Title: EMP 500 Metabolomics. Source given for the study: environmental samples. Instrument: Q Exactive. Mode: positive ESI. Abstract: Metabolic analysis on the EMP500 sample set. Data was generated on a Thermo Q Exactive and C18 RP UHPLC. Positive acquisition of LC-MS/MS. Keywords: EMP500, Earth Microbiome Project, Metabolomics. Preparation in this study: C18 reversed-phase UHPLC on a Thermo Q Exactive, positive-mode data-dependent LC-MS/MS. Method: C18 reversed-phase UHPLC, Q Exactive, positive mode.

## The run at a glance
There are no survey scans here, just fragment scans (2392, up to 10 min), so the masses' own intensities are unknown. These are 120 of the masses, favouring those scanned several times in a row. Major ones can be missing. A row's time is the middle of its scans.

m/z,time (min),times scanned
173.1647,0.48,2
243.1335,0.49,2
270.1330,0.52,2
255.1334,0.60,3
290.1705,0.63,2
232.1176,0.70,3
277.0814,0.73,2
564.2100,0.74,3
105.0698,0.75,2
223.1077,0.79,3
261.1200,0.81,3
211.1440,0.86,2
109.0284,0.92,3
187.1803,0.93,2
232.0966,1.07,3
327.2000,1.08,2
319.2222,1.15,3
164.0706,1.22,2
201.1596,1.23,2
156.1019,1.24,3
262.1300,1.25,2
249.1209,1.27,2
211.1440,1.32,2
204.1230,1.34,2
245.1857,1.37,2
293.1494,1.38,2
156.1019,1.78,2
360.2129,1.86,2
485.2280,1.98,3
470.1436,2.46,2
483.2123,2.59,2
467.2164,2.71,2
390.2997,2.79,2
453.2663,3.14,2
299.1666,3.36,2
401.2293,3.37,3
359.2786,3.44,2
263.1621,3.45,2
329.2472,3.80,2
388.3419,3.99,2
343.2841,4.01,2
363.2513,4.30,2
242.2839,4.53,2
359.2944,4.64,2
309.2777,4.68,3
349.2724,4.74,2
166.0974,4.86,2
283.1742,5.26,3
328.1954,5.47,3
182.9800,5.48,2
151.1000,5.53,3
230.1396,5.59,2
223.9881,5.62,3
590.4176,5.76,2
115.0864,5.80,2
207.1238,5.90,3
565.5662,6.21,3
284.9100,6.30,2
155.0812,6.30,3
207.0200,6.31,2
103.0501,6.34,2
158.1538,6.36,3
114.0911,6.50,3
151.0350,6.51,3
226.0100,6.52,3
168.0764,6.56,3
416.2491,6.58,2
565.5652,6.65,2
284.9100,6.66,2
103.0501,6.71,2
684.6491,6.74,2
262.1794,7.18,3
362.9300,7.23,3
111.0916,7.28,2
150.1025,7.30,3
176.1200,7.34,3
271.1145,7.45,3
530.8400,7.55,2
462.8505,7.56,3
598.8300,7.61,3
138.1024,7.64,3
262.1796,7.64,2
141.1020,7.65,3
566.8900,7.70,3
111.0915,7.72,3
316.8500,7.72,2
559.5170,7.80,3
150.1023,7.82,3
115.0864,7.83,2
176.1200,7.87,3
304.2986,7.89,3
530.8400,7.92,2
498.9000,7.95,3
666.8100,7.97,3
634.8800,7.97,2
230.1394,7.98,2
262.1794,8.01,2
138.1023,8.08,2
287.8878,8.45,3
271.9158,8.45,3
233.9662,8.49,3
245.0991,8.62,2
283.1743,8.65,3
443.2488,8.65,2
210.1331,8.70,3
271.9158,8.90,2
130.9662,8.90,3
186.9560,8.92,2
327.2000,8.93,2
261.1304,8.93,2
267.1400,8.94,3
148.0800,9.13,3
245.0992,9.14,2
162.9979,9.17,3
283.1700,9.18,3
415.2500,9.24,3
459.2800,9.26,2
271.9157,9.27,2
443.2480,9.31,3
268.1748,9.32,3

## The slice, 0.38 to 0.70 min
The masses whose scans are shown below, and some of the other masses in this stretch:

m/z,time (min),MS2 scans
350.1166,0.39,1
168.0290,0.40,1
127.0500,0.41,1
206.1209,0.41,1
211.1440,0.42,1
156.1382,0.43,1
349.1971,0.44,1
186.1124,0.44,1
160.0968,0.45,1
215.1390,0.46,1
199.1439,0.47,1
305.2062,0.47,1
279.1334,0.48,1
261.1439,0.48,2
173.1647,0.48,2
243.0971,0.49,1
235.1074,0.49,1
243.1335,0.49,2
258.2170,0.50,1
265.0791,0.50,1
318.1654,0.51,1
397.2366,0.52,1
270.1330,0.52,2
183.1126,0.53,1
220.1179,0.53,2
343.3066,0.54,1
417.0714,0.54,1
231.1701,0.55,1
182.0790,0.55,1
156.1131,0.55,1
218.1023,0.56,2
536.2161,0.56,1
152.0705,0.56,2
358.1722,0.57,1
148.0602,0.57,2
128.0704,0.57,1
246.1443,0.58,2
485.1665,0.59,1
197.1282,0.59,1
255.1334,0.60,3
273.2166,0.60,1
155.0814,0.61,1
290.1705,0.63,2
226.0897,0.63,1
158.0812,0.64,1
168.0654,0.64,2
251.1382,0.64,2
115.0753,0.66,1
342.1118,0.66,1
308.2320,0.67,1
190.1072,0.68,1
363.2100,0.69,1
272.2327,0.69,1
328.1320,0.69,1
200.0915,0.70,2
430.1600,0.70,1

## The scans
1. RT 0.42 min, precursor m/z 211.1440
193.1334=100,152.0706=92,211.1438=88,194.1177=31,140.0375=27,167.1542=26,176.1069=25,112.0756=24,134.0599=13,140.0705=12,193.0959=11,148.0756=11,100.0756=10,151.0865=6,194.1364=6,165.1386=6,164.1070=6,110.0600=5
Peaks explained: 193.1334 C11H17N2O+, 152.0706 C8H10NO2+. The ion is C11H19N2O2+.

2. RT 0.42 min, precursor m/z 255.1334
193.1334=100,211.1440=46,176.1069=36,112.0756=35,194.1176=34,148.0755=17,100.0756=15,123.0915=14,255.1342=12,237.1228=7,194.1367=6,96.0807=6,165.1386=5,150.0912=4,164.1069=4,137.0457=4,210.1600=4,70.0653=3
Fragments: 211.1440 C11H19N2O2+, 193.1334 C11H17N2O+. Ion C12H19N2O4+, likely [M+H]+ of C12H18N2O4; structure open.

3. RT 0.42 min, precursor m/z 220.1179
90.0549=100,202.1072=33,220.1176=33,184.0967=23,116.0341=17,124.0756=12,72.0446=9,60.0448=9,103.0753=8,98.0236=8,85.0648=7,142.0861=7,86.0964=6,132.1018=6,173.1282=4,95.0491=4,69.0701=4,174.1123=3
Assigned product ions: 202.1072 C9H16NO4+, 184.0967 C9H14NO3+, 90.0549 C3H8NO2+. C9H17NO5, seen as [M+H]+. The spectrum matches pantothenic acid, CC(C)(CO)C(O)C(=O)NCCC(=O)O (MSI level 2).

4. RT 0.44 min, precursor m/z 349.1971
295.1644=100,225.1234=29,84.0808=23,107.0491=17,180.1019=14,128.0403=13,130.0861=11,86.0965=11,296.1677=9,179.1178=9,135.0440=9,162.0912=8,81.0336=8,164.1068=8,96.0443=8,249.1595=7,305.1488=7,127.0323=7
By mass alone: 130.0861 C6H12NO2+, 107.0491 C7H7O+, 86.0965 C5H12N+, 84.0808 C5H10N+, 81.0336 C5H5O+. Candidate ion formulas, none certain: C15H29N2O7+ 0.24. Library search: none.

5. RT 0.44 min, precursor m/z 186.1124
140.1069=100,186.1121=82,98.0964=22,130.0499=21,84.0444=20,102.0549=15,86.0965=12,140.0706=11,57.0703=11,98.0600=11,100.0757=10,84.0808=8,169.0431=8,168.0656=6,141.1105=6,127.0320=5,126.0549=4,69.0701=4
Fragment formulas: 140.1069 C8H14NO+, 130.0499 C5H8NO3+, 98.0964 C6H12N+, 84.0444 C4H6NO+. The ion is C9H16NO3+.

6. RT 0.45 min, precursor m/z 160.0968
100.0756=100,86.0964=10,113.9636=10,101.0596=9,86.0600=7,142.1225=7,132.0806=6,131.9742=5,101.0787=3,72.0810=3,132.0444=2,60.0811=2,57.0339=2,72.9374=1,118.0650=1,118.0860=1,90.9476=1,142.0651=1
Ion C7H14NO3+, likely [M+H]+ of C7H13NO3; structure open.

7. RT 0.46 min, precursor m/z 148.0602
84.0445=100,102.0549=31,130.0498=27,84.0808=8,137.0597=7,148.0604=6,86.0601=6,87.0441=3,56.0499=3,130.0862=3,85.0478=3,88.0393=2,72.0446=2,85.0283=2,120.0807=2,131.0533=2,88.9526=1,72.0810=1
Neutral losses: H2O (water) to 130.0498, CH2O2 (formic acid (or H2O + CO)) to 102.0549. Level 2: glutamic acid | C5H9NO4 | [M+H]+ | NC(CCC(=O)O)C(=O)O. Belongs to Organic acids and derivatives / Carboxylic acids and derivatives.

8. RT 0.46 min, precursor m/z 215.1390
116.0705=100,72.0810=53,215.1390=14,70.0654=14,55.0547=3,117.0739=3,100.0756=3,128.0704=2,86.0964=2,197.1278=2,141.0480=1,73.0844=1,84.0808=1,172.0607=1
Characteristic ions: 72.0810 valine immonium. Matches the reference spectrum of Valylproline. Formula C10H18N2O3, ion [M+H]+, structure O=C(O)C1CCCN1C(=O)C(N)C(C)C. Compound class: Carboxylic acids and derivatives.

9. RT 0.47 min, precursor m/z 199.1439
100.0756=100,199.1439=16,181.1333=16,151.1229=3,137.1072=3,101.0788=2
Assigned ions: 181.1333 C10H17N2O+, 100.0756 C5H10NO+. The ion is C10H19N2O2+.

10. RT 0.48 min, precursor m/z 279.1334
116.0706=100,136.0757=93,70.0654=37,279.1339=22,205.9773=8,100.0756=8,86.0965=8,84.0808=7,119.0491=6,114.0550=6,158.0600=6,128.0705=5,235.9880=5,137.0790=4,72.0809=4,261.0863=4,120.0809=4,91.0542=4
Fragment formulas: 136.0757 C8H10NO+, 116.0706 C5H10NO2+, 86.0965 C5H12N+, 70.0654 C4H8N+. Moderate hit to tyrosyl-proline, NC(Cc1ccc(O)cc1)C(=O)N1CCCC1C(=O)O; C14H18N2O4 as [M+H]+. The formula is firmer than the structure. Class: Carboxylic acids and derivatives.

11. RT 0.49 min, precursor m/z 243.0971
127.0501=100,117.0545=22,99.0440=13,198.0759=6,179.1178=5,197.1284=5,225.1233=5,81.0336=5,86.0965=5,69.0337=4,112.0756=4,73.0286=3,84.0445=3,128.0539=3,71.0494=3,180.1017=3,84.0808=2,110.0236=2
Fragment formulas: 127.0501 C5H7N2O2+, 117.0545 C5H9O3+. [M+H]+, C10H14N2O5, Cc1cn(C2CC(O)C(CO)O2)c(=O)[nH]c1=O, Thymidine [level 2]. Class: Nucleosides, nucleotides, and analogues / Pyrimidine nucleosides.

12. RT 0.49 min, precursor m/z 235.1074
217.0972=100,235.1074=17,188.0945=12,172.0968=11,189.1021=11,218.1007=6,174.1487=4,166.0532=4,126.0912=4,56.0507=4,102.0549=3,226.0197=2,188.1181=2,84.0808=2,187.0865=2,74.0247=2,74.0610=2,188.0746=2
Assigned product ions: 217.0972 C12H13N2O2+, 189.1021 C11H13N2O+. Ion C12H15N2O3+, likely [M+H]+ of C12H14N2O3; structure open.

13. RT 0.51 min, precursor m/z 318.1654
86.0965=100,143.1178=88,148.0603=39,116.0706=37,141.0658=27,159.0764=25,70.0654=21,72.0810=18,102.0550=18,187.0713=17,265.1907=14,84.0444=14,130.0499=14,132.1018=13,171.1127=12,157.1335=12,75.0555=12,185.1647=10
Assigned ions: 148.0603 C5H10NO4+, 143.1178 C7H15N2O+, 86.0965 C5H12N+. Ion C13H24N3O6+, likely [M+H]+ of C13H23N3O6; structure open.

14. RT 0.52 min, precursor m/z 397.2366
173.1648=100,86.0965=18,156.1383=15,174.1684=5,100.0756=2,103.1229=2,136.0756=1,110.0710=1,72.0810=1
By mass alone: 173.1648 C9H21N2O+, 156.1383 C9H18NO+, 86.0965 C5H12N+. No formula scored well. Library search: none.

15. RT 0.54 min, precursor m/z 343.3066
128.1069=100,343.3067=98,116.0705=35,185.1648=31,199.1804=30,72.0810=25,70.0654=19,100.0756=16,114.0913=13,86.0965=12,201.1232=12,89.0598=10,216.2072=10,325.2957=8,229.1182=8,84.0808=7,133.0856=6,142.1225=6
Candidate ion formulas, none certain: C18H39N4O2+ 0.81. Top candidate: [M+H]+ of C18H38N4O2. Assuming C18H39N4O2+: fragment formulas: 199.1804 C11H23N2O+, 185.1648 C10H21N2O+, 128.1069 C7H14NO+, 116.0705 C5H10NO2+, 72.0810 C4H10N+, 70.0654 C4H8N+. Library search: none.

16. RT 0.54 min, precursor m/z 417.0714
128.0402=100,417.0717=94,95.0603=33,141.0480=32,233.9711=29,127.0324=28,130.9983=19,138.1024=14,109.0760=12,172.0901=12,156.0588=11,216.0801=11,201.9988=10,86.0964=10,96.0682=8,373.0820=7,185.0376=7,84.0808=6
By mass alone: 138.1024 C7H12N3+, 109.0760 C6H9N2+, 95.0603 C5H7N2+, 86.0964 C5H12N+, 84.0808 C5H10N+. No formula scored well. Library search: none.

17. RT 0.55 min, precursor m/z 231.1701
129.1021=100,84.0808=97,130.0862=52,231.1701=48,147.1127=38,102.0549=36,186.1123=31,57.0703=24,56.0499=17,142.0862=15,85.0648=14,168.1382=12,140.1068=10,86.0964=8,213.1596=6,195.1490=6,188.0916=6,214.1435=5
Fragments: 130.0862 C6H12NO2+, 129.1021 C6H13N2O+, 84.0808 C5H10N+. Ion C11H23N2O3+, likely [M+H]+ of C11H22N2O3; structure open.
Candidates for C11H22N2O3 [M+H]+, with the chance of each: 6-amino-2-(3-methylbutanoylamino)hexanoic acid, CC(C)CC(=O)NC(CCCCN)C(=O)O, p=12% | Lys-C5:0, CCCCC(=O)NC(CCCCN)C(=O)O (in silico), p=12% | 2-amino-6-(pentanoylamino)hexanoic acid, CCCCC(=O)NCCCCC(N)C(=O)O (in silico), p=3% | other, p=73%

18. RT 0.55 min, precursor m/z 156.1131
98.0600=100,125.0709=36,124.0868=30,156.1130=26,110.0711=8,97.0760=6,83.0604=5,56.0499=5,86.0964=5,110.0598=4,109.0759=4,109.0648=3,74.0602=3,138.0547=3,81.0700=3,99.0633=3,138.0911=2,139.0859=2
Assigned product ions: 125.0709 C6H9N2O+, 124.0868 C6H10N3+, 98.0600 C5H8NO+. Best ion formula, uncertain: C7H14N3O+.

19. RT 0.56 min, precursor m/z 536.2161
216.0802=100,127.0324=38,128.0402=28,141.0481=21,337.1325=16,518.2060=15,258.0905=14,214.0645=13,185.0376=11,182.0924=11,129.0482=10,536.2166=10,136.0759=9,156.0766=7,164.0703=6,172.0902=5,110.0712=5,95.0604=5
Precursor loses H2O to 518.2060. By mass alone: 156.0766 C6H10N3O2+, 136.0759 C8H10NO+, 110.0712 C5H8N3+. Candidate ion formulas, none certain: C24H34N5O7S+ 0.14. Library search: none.

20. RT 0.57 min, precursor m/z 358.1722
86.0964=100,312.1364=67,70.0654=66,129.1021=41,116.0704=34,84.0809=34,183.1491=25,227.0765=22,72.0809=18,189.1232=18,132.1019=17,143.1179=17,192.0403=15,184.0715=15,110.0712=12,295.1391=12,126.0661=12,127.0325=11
By mass alone: 129.1021 C6H13N2O+, 116.0704 C5H10NO2+, 86.0964 C5H12N+, 84.0809 C5H10N+, 70.0654 C4H8N+. No formula scored well. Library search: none.

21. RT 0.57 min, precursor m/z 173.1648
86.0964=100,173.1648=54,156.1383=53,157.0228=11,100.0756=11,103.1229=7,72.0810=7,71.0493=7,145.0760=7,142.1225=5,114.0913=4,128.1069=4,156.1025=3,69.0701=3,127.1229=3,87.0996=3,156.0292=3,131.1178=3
Assigned product ions: 156.1383 C9H18NO+, 103.1229 C5H15N2+, 100.0756 C5H10NO+, 86.0964 C5H12N+. The ion is C9H21N2O+. Class: Carboximidic acids and derivatives.

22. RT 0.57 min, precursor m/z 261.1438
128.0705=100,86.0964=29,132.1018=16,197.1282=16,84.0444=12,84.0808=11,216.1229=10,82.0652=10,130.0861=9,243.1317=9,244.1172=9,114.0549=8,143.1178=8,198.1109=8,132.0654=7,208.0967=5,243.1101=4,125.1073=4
Assigned ions: 132.1018 C6H14NO2+, 128.0705 C6H10NO2+, 86.0964 C5H12N+. Ion C11H21N2O5+, likely [M+H]+ of C11H20N2O5; structure open.

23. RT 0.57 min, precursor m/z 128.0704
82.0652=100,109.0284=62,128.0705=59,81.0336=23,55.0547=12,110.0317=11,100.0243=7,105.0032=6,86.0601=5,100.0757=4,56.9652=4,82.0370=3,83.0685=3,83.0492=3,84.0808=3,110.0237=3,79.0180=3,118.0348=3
Fragment formulas: 82.0652 C5H8N+, 81.0336 C5H5O+, 55.0547 C4H7+. The ion is C6H10NO2+.

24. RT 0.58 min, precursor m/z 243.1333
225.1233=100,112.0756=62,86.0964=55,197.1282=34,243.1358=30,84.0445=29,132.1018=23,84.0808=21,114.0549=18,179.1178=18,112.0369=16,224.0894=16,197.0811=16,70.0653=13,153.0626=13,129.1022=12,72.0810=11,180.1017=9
Fragments: 225.1233 C11H17N2O3+, 112.0756 C6H10NO+. The ion is C11H19N2O4+.

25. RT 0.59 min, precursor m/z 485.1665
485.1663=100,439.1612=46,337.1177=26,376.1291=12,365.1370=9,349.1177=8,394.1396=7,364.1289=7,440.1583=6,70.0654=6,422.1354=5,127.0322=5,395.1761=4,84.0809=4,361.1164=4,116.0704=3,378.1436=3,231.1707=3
Precursor loses CH2O2 to 439.1612. Candidate ion formulas, none certain: C23H25N4O8+ 0.54. Top candidate: [M+H]+ of C23H24N4O8. Assuming C23H25N4O8+: peaks explained: 439.1612 C22H23N4O6+, 337.1177 C19H17N2O4+. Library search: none.

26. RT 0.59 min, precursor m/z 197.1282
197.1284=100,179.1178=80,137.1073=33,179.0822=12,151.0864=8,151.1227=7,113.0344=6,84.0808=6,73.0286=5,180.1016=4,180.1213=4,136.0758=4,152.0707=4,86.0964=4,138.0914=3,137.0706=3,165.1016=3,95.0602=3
Peaks explained: 179.1178 C10H15N2O+, 137.1073 C8H13N2+. The ion is C10H17N2O2+.

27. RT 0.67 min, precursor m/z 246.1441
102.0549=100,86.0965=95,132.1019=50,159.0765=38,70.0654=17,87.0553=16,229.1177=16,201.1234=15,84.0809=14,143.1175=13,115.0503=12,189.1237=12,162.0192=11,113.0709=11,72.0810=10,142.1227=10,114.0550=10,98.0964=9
Assigned ions: 159.0765 C6H11N2O3+, 132.1019 C6H14NO2+, 102.0549 C4H8NO2+, 86.0965 C5H12N+. Ion C10H20N3O4+, likely [M+H]+ of C10H19N3O4; structure open.
Candidates for C10H19N3O4 [M+H]+, with the chance of each: Gly-Gly-Ile, CCC(C)C(NC(=O)CNC(=O)CN)C(=O)O, p=6% | Gly-Gly-Leu, CC(C)CC(NC(=O)CNC(=O)CN)C(=O)O, p=5% | other, p=89%

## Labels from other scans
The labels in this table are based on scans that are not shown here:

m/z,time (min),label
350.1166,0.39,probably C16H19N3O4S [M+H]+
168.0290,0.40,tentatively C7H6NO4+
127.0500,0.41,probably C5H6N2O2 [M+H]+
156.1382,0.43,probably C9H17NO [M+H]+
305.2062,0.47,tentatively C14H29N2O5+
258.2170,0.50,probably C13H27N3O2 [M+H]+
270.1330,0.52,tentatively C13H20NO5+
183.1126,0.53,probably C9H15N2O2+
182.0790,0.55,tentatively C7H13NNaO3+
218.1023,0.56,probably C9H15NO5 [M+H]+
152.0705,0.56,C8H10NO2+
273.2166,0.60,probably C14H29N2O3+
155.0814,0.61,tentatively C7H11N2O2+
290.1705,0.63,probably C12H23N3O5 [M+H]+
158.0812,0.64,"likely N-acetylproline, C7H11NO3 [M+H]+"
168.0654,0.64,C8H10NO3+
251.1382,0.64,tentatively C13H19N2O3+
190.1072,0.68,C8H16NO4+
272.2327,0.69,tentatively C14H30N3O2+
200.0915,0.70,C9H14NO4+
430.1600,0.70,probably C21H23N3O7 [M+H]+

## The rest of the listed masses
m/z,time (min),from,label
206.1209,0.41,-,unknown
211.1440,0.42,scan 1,C11H19N2O2+
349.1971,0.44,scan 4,unknown
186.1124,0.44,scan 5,C9H16NO3+
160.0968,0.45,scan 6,probably C7H13NO3 [M+H]+
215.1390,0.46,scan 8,"putatively Valylproline, C10H18N2O3 [M+H]+"
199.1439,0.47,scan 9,C10H19N2O2+
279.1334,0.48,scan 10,"tentatively tyrosyl-proline or an isomer, C14H18N2O4 [M+H]+"
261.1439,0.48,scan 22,probably C11H20N2O5 [M+H]+
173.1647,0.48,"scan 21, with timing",probably [M+NH4]+ of the molecule that gives 156.1382 (C9H17NO)
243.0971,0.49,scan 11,"putatively Thymidine, C10H14N2O5 [M+H]+"
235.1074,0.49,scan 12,probably C12H14N2O3 [M+H]+
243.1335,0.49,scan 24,C11H19N2O4+
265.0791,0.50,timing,probably [M+Na]+ of the molecule that gives 243.0971 (putatively Thymidine)
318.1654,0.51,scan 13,probably C13H23N3O6 [M+H]+
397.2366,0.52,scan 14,unknown
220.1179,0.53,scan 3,"putatively pantothenic acid, C9H17NO5 [M+H]+"
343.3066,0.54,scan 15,unknown
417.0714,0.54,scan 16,unknown
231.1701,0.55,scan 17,probably C11H22N2O3 [M+H]+
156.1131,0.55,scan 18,tentatively C7H14N3O+
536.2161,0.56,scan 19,unknown
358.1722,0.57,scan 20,unknown
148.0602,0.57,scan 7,"putatively glutamic acid, C5H9NO4 [M+H]+"
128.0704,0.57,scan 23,C6H10NO2+
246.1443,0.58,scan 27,probably C10H19N3O4 [M+H]+
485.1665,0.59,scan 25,unknown
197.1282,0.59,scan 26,C10H17N2O2+
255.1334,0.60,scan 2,probably C12H18N2O4 [M+H]+
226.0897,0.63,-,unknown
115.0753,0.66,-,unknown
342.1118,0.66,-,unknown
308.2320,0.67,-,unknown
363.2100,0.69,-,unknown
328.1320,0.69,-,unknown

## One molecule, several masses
- At 0.43 min, 2 masses probably come from one molecule, C9H17NO: 156.1382 [M+H]+ and 173.1647 [M+NH4]+.
- At 0.49 min, 2 masses probably come from one molecule, putatively Thymidine (C10H14N2O5): 243.0971 [M+H]+ and 265.0791 [M+Na]+.